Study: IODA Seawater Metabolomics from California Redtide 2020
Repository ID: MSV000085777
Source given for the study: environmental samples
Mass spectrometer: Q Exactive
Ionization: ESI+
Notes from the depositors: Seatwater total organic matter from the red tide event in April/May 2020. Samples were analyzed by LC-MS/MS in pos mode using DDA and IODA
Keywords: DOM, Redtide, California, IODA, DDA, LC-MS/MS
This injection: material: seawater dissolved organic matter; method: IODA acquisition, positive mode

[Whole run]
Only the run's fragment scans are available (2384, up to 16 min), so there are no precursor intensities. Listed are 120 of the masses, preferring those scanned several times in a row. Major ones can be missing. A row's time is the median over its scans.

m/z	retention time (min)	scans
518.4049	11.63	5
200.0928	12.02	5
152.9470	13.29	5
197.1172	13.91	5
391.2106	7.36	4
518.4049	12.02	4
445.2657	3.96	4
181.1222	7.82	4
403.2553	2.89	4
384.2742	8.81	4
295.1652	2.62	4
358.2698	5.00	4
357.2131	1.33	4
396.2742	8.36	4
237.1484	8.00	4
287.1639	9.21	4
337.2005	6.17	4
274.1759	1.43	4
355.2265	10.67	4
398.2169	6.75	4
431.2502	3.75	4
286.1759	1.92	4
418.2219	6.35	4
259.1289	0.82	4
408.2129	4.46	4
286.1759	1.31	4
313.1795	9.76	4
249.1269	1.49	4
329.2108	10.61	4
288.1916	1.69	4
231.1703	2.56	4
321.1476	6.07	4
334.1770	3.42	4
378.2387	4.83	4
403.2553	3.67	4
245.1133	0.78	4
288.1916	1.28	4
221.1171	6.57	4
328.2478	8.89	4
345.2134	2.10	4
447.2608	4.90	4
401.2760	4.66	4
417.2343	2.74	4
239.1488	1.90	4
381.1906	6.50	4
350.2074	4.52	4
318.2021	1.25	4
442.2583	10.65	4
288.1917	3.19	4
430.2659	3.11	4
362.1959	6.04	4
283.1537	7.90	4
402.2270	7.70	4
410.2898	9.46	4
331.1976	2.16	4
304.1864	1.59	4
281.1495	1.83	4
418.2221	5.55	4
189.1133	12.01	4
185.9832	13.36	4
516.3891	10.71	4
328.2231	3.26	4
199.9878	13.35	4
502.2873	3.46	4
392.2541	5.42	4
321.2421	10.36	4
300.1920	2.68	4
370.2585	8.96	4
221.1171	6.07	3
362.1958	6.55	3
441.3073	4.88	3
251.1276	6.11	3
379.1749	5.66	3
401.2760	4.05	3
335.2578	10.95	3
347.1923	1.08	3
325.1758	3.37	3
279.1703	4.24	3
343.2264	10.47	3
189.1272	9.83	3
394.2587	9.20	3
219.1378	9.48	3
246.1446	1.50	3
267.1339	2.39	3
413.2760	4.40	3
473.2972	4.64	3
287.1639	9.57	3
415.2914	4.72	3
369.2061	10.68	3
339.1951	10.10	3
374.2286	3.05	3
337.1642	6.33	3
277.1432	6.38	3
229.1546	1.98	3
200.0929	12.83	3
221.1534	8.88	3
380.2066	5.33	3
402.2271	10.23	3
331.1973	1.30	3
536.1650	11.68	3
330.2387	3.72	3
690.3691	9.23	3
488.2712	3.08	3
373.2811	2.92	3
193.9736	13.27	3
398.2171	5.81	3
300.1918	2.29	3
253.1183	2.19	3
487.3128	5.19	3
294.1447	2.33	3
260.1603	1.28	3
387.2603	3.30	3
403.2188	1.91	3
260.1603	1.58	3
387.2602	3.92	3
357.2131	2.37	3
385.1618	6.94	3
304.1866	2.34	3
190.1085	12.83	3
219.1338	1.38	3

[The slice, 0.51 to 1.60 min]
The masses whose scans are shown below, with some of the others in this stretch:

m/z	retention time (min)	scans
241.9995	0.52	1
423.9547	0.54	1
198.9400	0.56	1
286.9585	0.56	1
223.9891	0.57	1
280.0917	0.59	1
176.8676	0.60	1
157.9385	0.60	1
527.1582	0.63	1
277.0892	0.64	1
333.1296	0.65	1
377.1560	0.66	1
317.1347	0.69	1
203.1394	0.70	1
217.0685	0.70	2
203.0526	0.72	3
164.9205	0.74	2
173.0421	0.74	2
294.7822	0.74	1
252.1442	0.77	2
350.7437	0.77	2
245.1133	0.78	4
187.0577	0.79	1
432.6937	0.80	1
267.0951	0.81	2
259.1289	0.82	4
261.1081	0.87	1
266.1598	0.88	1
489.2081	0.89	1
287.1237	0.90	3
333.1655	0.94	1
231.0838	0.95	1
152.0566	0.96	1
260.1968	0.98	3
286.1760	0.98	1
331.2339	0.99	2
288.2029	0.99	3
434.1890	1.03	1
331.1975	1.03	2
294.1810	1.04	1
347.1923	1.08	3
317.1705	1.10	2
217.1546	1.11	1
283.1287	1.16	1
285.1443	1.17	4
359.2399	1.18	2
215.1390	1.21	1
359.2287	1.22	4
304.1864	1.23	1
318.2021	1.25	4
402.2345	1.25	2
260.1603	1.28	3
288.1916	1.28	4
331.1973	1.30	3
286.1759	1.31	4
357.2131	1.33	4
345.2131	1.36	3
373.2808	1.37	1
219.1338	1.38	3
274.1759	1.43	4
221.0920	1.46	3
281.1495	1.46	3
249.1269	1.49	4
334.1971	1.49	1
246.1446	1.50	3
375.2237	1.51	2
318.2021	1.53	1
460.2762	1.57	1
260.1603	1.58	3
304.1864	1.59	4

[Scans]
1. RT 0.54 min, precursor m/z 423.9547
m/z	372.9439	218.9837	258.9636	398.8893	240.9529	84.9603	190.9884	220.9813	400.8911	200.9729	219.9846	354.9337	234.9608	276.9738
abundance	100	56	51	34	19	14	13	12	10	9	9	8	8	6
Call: Likely inorganic or metal-containing ion. (p = 0.80)

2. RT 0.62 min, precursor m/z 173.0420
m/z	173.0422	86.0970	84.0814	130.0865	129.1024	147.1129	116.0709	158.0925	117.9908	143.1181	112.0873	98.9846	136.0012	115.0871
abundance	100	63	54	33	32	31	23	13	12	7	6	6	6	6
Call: No annotation.

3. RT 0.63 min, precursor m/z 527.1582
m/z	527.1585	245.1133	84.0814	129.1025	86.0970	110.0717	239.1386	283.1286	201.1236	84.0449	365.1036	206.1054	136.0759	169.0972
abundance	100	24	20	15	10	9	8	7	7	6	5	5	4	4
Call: By mass alone: 169.0972 C8H13N2O2+, 136.0759 C8H10NO+, 129.1025 C6H13N2O+, 110.0717 C5H8N3+, 86.0970 C5H12N+, 84.0814 C5H10N+, 84.0449 C4H6NO+. Commonly read as 136.0759 (tyrosine immonium), 110.0717 (histidine immonium), 86.0970 (leucine or isoleucine immonium), though other structures fit.

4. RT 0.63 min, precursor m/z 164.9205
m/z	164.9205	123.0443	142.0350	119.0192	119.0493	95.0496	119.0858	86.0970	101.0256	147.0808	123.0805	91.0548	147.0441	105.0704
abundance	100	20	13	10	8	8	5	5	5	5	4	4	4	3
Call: No confident match or formula.

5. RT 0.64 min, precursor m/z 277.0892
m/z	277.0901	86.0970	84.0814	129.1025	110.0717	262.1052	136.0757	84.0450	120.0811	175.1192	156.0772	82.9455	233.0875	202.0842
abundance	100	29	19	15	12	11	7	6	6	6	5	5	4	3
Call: By mass alone: 156.0772 C6H10N3O2+, 129.1025 C6H13N2O+, 110.0717 C5H8N3+. Commonly read as 110.0717 (histidine immonium), though other structures fit.

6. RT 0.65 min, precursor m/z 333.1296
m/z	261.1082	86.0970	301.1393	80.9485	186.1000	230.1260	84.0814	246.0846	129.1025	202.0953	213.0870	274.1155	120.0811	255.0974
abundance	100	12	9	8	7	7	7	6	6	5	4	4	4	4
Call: By mass alone: 129.1025 C6H13N2O+, 86.0970 C5H12N+, 84.0814 C5H10N+. Formula candidates: C13H21N2O8+ 0.15.

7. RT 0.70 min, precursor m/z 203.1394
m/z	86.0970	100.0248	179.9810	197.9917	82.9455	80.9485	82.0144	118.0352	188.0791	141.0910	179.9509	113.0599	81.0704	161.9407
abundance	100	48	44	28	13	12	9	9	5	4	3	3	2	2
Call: Likely formula C9H18N2O3 ([M+H]+, ion C9H19N2O3+).

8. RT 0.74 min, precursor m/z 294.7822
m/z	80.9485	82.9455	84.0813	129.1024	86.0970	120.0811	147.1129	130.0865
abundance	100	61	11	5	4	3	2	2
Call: Likely inorganic or metal-containing ion. (p = 0.80)

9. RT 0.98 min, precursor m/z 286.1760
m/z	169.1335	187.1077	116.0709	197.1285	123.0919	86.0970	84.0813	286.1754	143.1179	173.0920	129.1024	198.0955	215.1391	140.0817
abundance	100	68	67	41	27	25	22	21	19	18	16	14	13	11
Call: Likely formula C13H23N3O4 ([M+H]+, ion C13H24N3O4+). (p = 0.99).
Peak assignments:
m/z 84.0813 C5H10N+
m/z 86.0970 C5H12N+
m/z 116.0709 C5H10NO2+
m/z 123.0919 C7H11N2+
m/z 129.1024 C6H13N2O+
m/z 140.0817 C6H10N3O+
m/z 143.1179 C7H15N2O+
m/z 169.1335 C9H17N2O+
m/z 173.0920 C7H13N2O3+
m/z 187.1077 C8H15N2O3+
m/z 197.1285 C10H17N2O2+
m/z 215.1391 C10H19N2O3+
m/z 286.1754 C13H24N3O4+ precursor

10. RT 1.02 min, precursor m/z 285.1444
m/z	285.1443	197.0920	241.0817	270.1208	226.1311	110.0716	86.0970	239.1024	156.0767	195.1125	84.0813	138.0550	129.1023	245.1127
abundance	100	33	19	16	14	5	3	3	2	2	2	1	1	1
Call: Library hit: Palythene; C13H20N2O5; [M+H]+; CC=CNC1=C(OC)C(=NCC(=O)O)CC(O)(CO)C1. The isomer CCC=NC1=C(OC)C(=NCC(=O)O)CC(O)(CO)C1 fits about as well.
Peak assignments:
m/z 138.0550 C7H8NO2+
m/z 195.1125 C10H15N2O2+
m/z 197.0920 C9H13N2O3+
m/z 226.1311 C11H18N2O3+•
m/z 239.1024 C11H15N2O4+
m/z 241.0817 C10H13N2O5+
m/z 270.1208 C12H18N2O5+•
m/z 285.1443 C13H21N2O5+ precursor

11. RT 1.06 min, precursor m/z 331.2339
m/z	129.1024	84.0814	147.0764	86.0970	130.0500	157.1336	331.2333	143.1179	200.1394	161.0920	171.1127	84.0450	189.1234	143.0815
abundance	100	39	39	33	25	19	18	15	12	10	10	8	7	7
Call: [M+H]+ of C15H30N4O4; a weak lead is Lys-Ala-Leu, CC(C)CC(NC(=O)C(C)NC(=O)C(N)CCCCN)C(=O)O or something close to it. (p = 0.52).
Peak assignments:
m/z 84.0450 C4H6NO+
m/z 84.0814 C5H10N+
m/z 86.0970 C5H12N+
m/z 129.1024 C6H13N2O+
m/z 130.0500 C5H8NO3+
m/z 143.0815 C6H11N2O2+
m/z 143.1179 C7H15N2O+
m/z 157.1336 C8H17N2O+
m/z 161.0920 C6H13N2O3+
m/z 171.1127 C8H15N2O2+
m/z 189.1234 C8H17N2O3+
m/z 200.1394 C9H18N3O2+
m/z 331.2333 C15H31N4O4+ precursor

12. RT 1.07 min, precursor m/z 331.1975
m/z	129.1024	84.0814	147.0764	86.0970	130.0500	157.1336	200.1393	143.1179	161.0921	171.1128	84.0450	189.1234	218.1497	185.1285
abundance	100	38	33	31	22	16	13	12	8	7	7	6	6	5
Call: Likely formula C14H26N4O5 ([M+H]+, ion C14H27N4O5+). (p = 0.96).
Peak assignments:
m/z 84.0450 C4H6NO+
m/z 84.0814 C5H10N+
m/z 86.0970 C5H12N+
m/z 129.1024 C6H13N2O+
m/z 130.0500 C5H8NO3+
m/z 143.1179 C7H15N2O+
m/z 157.1336 C8H17N2O+
m/z 161.0921 C6H13N2O3+
m/z 171.1128 C8H15N2O2+
m/z 185.1285 C9H17N2O2+
m/z 189.1234 C8H17N2O3+
m/z 200.1393 C9H18N3O2+
m/z 218.1497 C9H20N3O3+

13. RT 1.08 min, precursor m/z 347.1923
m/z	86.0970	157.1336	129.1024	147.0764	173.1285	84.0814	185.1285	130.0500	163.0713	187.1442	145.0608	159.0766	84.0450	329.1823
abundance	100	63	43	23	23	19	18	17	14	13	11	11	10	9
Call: Likely formula C14H26N4O6 ([M+H]+, ion C14H27N4O6+). (p = 1.00).
Peak assignments:
m/z 84.0450 C4H6NO+
m/z 84.0814 C5H10N+
m/z 86.0970 C5H12N+
m/z 129.1024 C6H13N2O+
m/z 130.0500 C5H8NO3+
m/z 145.0608 C5H9N2O3+
m/z 157.1336 C8H17N2O+
m/z 159.0766 C6H11N2O3+
m/z 163.0713 C5H11N2O4+
m/z 173.1285 C8H17N2O2+
m/z 185.1285 C9H17N2O2+
m/z 187.1442 C9H19N2O2+
m/z 329.1823 C14H25N4O5+

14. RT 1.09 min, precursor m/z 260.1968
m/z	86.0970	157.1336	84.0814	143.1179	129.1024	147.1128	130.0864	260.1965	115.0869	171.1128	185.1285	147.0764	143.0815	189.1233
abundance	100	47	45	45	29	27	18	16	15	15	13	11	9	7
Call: Likely formula C12H25N3O3 ([M+H]+, ion C12H26N3O3+). (p = 0.95).
Peak assignments:
m/z 84.0814 C5H10N+
m/z 86.0970 C5H12N+
m/z 115.0869 C5H11N2O+
m/z 129.1024 C6H13N2O+
m/z 130.0864 C6H12NO2+
m/z 143.0815 C6H11N2O2+
m/z 143.1179 C7H15N2O+
m/z 147.1128 C6H15N2O2+
m/z 157.1336 C8H17N2O+
m/z 171.1128 C8H15N2O2+
m/z 185.1285 C9H17N2O2+
m/z 189.1233 C8H17N2O3+
m/z 260.1965 C12H26N3O3+ precursor
Possible structures for C12H25N3O3 [M+H]+ (probability):
leucyllysine, CC(C)CC(N)C(=O)NC(CCCCN)C(=O)O: 13%
isoleucyl-lysine, CCC(C)C(N)C(=O)NC(CCCCN)C(=O)O: 4%
not listed: 83%

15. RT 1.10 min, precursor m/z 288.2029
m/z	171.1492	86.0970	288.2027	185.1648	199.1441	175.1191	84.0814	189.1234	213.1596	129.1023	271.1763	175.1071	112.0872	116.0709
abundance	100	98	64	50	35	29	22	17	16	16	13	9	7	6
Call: Likely formula C12H25N5O3 ([M+H]+, ion C12H26N5O3+). (p = 0.98).
Peak assignments:
m/z 84.0814 C5H10N+
m/z 86.0970 C5H12N+
m/z 112.0872 C5H10N3+
m/z 116.0709 C5H10NO2+
m/z 129.1023 C6H13N2O+
m/z 171.1492 C9H19N2O+
m/z 175.1191 C6H15N4O2+
m/z 185.1648 C10H21N2O+
m/z 189.1234 C8H17N2O3+
m/z 199.1441 C10H19N2O2+
m/z 213.1596 C11H21N2O2+
m/z 271.1763 C12H23N4O3+
m/z 288.2027 C12H26N5O3+ precursor

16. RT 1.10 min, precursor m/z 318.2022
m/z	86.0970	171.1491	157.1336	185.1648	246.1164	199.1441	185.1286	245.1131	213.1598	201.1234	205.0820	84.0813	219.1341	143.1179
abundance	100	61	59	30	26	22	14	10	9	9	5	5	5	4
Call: Likely formula C14H27N3O5 ([M+H]+, ion C14H28N3O5+). (p = 0.99).
Peak assignments:
m/z 84.0813 C5H10N+
m/z 86.0970 C5H12N+
m/z 157.1336 C8H17N2O+
m/z 171.1491 C9H19N2O+
m/z 185.1286 C9H17N2O2+
m/z 185.1648 C10H21N2O+
m/z 199.1441 C10H19N2O2+
m/z 201.1234 C9H17N2O3+
m/z 205.0820 C7H13N2O5+
m/z 213.1598 C11H21N2O2+
m/z 219.1341 C9H19N2O4+
m/z 245.1131 C10H17N2O5+

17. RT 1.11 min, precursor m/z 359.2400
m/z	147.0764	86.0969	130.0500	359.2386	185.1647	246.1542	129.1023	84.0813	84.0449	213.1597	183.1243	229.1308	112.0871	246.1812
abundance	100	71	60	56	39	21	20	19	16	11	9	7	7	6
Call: Likely formula C15H30N6O4 ([M+H]+, ion C15H31N6O4+). (p = 0.92). Class: Polypeptides.
Peak assignments:
m/z 84.0449 C4H6NO+
m/z 84.0813 C5H10N+
m/z 86.0969 C5H12N+
m/z 112.0871 C5H10N3+
m/z 129.1023 C6H13N2O+
m/z 130.0500 C5H8NO3+
m/z 183.1243 C8H15N4O+
m/z 185.1647 C10H21N2O+
m/z 213.1597 C11H21N2O2+
m/z 229.1308 C9H17N4O3+
m/z 246.1812 C11H24N3O3+
m/z 359.2386 C15H31N6O4+ precursor

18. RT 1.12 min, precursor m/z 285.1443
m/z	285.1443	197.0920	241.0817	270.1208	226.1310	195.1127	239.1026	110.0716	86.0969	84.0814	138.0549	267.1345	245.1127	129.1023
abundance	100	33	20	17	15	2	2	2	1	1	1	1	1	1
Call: Putatively Palythene (C13H20N2O5, [M+H]+): CC=CNC1=C(OC)C(=NCC(=O)O)CC(O)(CO)C1 Alternative with the same formula: CCC=NC1=C(OC)C(=NCC(=O)O)CC(O)(CO)C1.
Peak assignments:
m/z 138.0549 C7H8NO2+
m/z 195.1127 C10H15N2O2+
m/z 197.0920 C9H13N2O3+
m/z 226.1310 C11H18N2O3+•
m/z 239.1026 C11H15N2O4+
m/z 241.0817 C10H13N2O5+
m/z 267.1345 C13H19N2O4+
m/z 270.1208 C12H18N2O5+•
m/z 285.1443 C13H21N2O5+ precursor

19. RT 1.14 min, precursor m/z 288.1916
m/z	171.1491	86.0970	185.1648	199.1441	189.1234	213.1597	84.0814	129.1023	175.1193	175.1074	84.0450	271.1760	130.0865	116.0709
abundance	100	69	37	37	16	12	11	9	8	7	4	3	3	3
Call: Likely formula C13H25N3O4 ([M+H]+, ion C13H26N3O4+). (p = 1.00).
Peak assignments:
m/z 84.0814 C5H10N+
m/z 86.0970 C5H12N+
m/z 129.1023 C6H13N2O+
m/z 171.1491 C9H19N2O+
m/z 175.1074 C7H15N2O3+
m/z 185.1648 C10H21N2O+
m/z 189.1234 C8H17N2O3+
m/z 199.1441 C10H19N2O2+
m/z 213.1597 C11H21N2O2+

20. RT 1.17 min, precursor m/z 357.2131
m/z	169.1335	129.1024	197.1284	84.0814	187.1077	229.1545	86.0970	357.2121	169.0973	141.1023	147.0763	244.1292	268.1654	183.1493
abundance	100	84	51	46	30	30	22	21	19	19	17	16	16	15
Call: Likely formula C16H28N4O5 ([M+H]+, ion C16H29N4O5+). (p = 0.93).
Peak assignments:
m/z 84.0814 C5H10N+
m/z 86.0970 C5H12N+
m/z 129.1024 C6H13N2O+
m/z 141.1023 C7H13N2O+
m/z 169.0973 C8H13N2O2+
m/z 169.1335 C9H17N2O+
m/z 183.1493 C10H19N2O+
m/z 187.1077 C8H15N2O3+
m/z 197.1284 C10H17N2O2+
m/z 229.1545 C11H21N2O3+
m/z 244.1292 C10H18N3O4+
m/z 268.1654 C13H22N3O3+
m/z 357.2121 C16H29N4O5+ precursor

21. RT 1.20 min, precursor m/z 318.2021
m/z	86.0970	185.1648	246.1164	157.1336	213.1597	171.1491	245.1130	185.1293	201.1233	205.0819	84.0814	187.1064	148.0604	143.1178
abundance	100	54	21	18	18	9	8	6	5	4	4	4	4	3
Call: Likely formula C14H27N3O5 ([M+H]+, ion C14H28N3O5+). (p = 1.00).
Peak assignments:
m/z 86.0970 C5H12N+
m/z 157.1336 C8H17N2O+
m/z 171.1491 C9H19N2O+
m/z 185.1293 C9H17N2O2+
m/z 185.1648 C10H21N2O+
m/z 201.1233 C9H17N2O3+
m/z 205.0819 C7H13N2O5+
m/z 213.1597 C11H21N2O2+
m/z 245.1130 C10H17N2O5+

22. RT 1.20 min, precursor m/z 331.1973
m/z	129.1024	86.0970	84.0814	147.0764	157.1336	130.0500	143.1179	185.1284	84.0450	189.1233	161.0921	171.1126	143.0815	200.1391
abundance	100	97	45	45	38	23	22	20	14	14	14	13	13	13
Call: Likely formula C14H26N4O5 ([M+H]+, ion C14H27N4O5+). (p = 0.99).
Peak assignments:
m/z 84.0450 C4H6NO+
m/z 84.0814 C5H10N+
m/z 86.0970 C5H12N+
m/z 129.1024 C6H13N2O+
m/z 130.0500 C5H8NO3+
m/z 143.0815 C6H11N2O2+
m/z 143.1179 C7H15N2O+
m/z 157.1336 C8H17N2O+
m/z 161.0921 C6H13N2O3+
m/z 171.1126 C8H15N2O2+
m/z 185.1284 C9H17N2O2+
m/z 189.1233 C8H17N2O3+
m/z 200.1391 C9H18N3O2+

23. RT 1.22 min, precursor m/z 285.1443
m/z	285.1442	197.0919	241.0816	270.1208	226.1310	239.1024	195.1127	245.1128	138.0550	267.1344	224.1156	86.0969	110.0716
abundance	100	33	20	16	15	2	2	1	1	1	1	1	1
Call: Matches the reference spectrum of Palythene. Formula C13H20N2O5, ion [M+H]+, structure C(=O)(O)CN=C1CC(O)(CO)CC(NC=CC)=C1OC. The spectrum does not separate it from CCC=NC1=C(OC)C(=NCC(=O)O)CC(O)(CO)C1.
Peak assignments:
m/z 138.0550 C7H8NO2+
m/z 195.1127 C10H15N2O2+
m/z 197.0919 C9H13N2O3+
m/z 226.1310 C11H18N2O3+•
m/z 239.1024 C11H15N2O4+
m/z 241.0816 C10H13N2O5+
m/z 267.1344 C13H19N2O4+
m/z 270.1208 C12H18N2O5+•
m/z 285.1442 C13H21N2O5+ precursor

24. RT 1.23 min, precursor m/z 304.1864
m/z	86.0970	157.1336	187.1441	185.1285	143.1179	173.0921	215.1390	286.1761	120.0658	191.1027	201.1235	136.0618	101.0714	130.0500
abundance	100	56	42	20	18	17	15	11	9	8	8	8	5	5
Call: Likely formula C13H25N3O5 ([M+H]+, ion C13H26N3O5+). (p = 1.00).
Peak assignments:
m/z 86.0970 C5H12N+
m/z 101.0714 C4H9N2O+
m/z 120.0658 C4H10NO3+
m/z 130.0500 C5H8NO3+
m/z 143.1179 C7H15N2O+
m/z 157.1336 C8H17N2O+
m/z 173.0921 C7H13N2O3+
m/z 185.1285 C9H17N2O2+
m/z 187.1441 C9H19N2O2+
m/z 191.1027 C7H15N2O4+
m/z 201.1235 C9H17N2O3+
m/z 215.1390 C10H19N2O3+
m/z 286.1761 C13H24N3O4+
Possible structures for C13H25N3O5 [M+H]+ (probability):
Leu-Ala-Thr, CC(C)CC(N)C(=O)NC(C)C(=O)NC(C(=O)O)C(C)O: 11%
not listed: 89%

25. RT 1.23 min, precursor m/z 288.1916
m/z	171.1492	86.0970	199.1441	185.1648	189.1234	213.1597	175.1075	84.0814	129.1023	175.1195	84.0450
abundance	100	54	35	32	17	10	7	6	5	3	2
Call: Likely formula C13H25N3O4 ([M+H]+, ion C13H26N3O4+). (p = 1.00).
Peak assignments:
m/z 84.0814 C5H10N+
m/z 86.0970 C5H12N+
m/z 129.1023 C6H13N2O+
m/z 171.1492 C9H19N2O+
m/z 175.1075 C7H15N2O3+
m/z 185.1648 C10H21N2O+
m/z 189.1234 C8H17N2O3+
m/z 199.1441 C10H19N2O2+
m/z 213.1597 C11H21N2O2+

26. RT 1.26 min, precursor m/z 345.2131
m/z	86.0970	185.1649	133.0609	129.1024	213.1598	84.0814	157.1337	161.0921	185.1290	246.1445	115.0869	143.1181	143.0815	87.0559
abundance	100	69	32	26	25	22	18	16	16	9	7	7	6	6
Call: Likely formula C15H28N4O5 ([M+H]+, ion C15H29N4O5+). (p = 0.96).
Peak assignments:
m/z 84.0814 C5H10N+
m/z 86.0970 C5H12N+
m/z 87.0559 C3H7N2O+
m/z 115.0869 C5H11N2O+
m/z 129.1024 C6H13N2O+
m/z 133.0609 C4H9N2O3+
m/z 143.0815 C6H11N2O2+
m/z 143.1181 C7H15N2O+
m/z 157.1337 C8H17N2O+
m/z 161.0921 C6H13N2O3+
m/z 185.1290 C9H17N2O2+
m/z 185.1649 C10H21N2O+
m/z 213.1598 C11H21N2O2+
m/z 246.1445 C10H20N3O4+

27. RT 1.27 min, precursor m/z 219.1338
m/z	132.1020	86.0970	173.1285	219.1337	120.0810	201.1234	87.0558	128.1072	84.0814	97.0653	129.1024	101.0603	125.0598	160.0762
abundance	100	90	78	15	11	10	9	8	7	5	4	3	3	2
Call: Tentative: Serylleucine (C9H18N2O4, [M+H]+), CC(C)CC(NC(=O)C(N)CO)C(=O)O, or a close isomer.
Peak assignments:
m/z 86.0970 C5H12N+
m/z 87.0558 C3H7N2O+
m/z 132.1020 C6H14NO2+
m/z 173.1285 C8H17N2O2+
m/z 201.1234 C9H17N2O3+
m/z 219.1337 C9H19N2O4+ precursor

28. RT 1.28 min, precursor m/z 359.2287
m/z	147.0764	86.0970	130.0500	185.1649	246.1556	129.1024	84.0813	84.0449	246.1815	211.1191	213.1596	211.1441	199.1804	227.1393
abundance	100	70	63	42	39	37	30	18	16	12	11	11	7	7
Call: Likely formula C16H30N4O5 ([M+H]+, ion C16H31N4O5+). (p = 0.97).
Peak assignments:
m/z 84.0449 C4H6NO+
m/z 84.0813 C5H10N+
m/z 86.0970 C5H12N+
m/z 129.1024 C6H13N2O+
m/z 130.0500 C5H8NO3+
m/z 185.1649 C10H21N2O+
m/z 199.1804 C11H23N2O+
m/z 211.1191 C9H15N4O2+
m/z 211.1441 C11H19N2O2+
m/z 213.1596 C11H21N2O2+
m/z 227.1393 C11H19N2O3+
m/z 246.1815 C11H24N3O3+

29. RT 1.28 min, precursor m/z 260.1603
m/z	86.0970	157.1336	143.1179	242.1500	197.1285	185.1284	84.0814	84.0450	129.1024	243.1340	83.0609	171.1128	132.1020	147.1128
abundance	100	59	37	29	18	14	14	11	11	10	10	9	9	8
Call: Likely formula C11H21N3O4 ([M+H]+, ion C11H22N3O4+). (p = 1.00). Class: Carboxylic acids and derivatives.
Peak assignments:
m/z 83.0609 C4H7N2+
m/z 84.0450 C4H6NO+
m/z 84.0814 C5H10N+
m/z 86.0970 C5H12N+
m/z 129.1024 C6H13N2O+
m/z 132.1020 C6H14NO2+
m/z 143.1179 C7H15N2O+
m/z 147.1128 C6H15N2O2+
m/z 157.1336 C8H17N2O+
m/z 171.1128 C8H15N2O2+
m/z 185.1284 C9H17N2O2+
m/z 197.1285 C10H17N2O2+
m/z 242.1500 C11H20N3O3+
m/z 243.1340 C11H19N2O4+

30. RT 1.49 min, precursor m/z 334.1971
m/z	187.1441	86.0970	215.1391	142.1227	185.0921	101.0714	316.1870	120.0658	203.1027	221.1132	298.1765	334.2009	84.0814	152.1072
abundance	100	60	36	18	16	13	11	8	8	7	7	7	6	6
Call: [M+H]+ of C14H27N3O6; a weak lead is Thr-Thr-Ile, CCC(C)C(NC(=O)C(NC(=O)C(N)C(C)O)C(C)O)C(=O)O or something close to it. (p = 0.50).
Peak assignments:
m/z 84.0814 C5H10N+
m/z 86.0970 C5H12N+
m/z 101.0714 C4H9N2O+
m/z 120.0658 C4H10NO3+
m/z 142.1227 C8H16NO+
m/z 152.1072 C9H14NO+
m/z 185.0921 C8H13N2O3+
m/z 187.1441 C9H19N2O2+
m/z 203.1027 C8H15N2O4+
m/z 215.1391 C10H19N2O3+
m/z 221.1132 C8H17N2O5+
m/z 298.1765 C14H24N3O4+
m/z 316.1870 C14H26N3O5+
m/z 334.2009 C14H28N3O6+ precursor

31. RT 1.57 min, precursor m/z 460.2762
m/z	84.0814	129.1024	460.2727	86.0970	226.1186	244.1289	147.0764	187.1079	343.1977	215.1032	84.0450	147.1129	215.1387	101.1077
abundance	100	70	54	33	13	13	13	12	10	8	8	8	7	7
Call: Formula candidates: C20H38N5O7+ 0.56. If right, neutral C20H37N5O7, [M+H]+. Under C20H38N5O7+: assigned product ions: 343.1977 C15H27N4O5+, 244.1289 C10H18N3O4+, 226.1186 C10H16N3O3+, 215.1387 C10H19N2O3+, 215.1032 C9H15N2O4+, 187.1079 C8H15N2O3+, 147.1129 C6H15N2O2+, 129.1024 C6H13N2O+, 101.1077 C5H13N2+, 86.0970 C5H12N+, 84.0814 C5H10N+, 84.0450 C4H6NO+.

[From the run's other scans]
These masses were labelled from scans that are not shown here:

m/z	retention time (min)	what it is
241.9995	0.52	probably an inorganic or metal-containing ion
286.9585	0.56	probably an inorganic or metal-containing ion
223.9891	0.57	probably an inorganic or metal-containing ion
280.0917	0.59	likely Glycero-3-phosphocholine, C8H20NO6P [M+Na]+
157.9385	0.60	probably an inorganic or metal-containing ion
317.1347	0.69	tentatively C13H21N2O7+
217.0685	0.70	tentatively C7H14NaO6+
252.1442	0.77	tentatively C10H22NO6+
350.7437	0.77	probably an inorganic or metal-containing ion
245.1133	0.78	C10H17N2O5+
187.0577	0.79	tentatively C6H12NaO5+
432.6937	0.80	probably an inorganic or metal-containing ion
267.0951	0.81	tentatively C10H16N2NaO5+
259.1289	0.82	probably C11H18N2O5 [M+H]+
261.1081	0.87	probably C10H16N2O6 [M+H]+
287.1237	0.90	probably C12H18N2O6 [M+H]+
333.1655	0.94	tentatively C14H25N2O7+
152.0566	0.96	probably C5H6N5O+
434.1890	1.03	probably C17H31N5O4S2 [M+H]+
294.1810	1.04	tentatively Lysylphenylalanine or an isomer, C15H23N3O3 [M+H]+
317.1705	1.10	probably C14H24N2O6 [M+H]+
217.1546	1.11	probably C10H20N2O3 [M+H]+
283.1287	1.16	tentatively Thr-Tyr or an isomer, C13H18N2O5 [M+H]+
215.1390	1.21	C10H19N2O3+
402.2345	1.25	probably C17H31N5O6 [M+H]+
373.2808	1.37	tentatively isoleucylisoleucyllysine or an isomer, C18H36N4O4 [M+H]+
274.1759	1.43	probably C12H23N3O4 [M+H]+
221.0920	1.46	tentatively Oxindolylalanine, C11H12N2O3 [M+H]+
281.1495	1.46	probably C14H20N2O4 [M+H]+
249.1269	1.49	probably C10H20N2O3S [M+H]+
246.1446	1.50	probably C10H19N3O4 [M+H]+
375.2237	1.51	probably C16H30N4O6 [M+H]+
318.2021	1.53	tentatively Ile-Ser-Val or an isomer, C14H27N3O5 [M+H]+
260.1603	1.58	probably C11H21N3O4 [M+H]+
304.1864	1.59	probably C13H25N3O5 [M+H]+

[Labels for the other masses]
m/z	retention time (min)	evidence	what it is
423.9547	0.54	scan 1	probably an inorganic or metal-containing ion
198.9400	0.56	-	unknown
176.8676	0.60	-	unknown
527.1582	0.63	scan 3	unknown
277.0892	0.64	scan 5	unknown
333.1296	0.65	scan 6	unknown
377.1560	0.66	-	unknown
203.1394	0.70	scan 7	probably C9H18N2O3 [M+H]+
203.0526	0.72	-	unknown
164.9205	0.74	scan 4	unknown
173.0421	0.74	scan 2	unknown
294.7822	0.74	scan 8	probably an inorganic or metal-containing ion
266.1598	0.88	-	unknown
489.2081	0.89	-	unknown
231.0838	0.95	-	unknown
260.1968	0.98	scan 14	probably C12H25N3O3 [M+H]+
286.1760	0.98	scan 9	probably C13H23N3O4 [M+H]+
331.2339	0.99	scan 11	tentatively Lys-Ala-Leu or an isomer, C15H30N4O4 [M+H]+
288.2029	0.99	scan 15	probably C12H25N5O3 [M+H]+
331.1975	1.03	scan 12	probably C14H26N4O5 [M+H]+
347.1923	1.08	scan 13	probably C14H26N4O6 [M+H]+
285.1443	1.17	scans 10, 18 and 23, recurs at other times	putatively Palythene or an isomer, C13H20N2O5 [M+H]+ (perhaps background, or a peak's tail)
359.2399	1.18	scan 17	probably C15H30N6O4 [M+H]+
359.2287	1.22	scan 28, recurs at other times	probably C16H30N4O5 [M+H]+ (perhaps background, or a peak's tail)
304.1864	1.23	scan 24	probably C13H25N3O5 [M+H]+
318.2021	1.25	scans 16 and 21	probably C14H27N3O5 [M+H]+
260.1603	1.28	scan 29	probably C11H21N3O4 [M+H]+
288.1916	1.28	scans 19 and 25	probably C13H25N3O4 [M+H]+
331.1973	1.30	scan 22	probably C14H26N4O5 [M+H]+
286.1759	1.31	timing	probably [M+H-H2O]+ of the molecule that gives 304.1864 (C13H25N3O5)
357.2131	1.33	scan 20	probably C16H28N4O5 [M+H]+
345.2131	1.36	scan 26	probably C15H28N4O5 [M+H]+
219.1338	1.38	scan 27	tentatively Serylleucine or an isomer, C9H18N2O4 [M+H]+
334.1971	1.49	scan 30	tentatively Thr-Thr-Ile or an isomer, C14H27N3O6 [M+H]+
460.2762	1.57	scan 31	unknown

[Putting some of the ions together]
- At 1.23 min, 2 masses probably come from one molecule, C13H25N3O5: 304.1864 [M+H]+ and 286.1759 [M+H-H2O]+.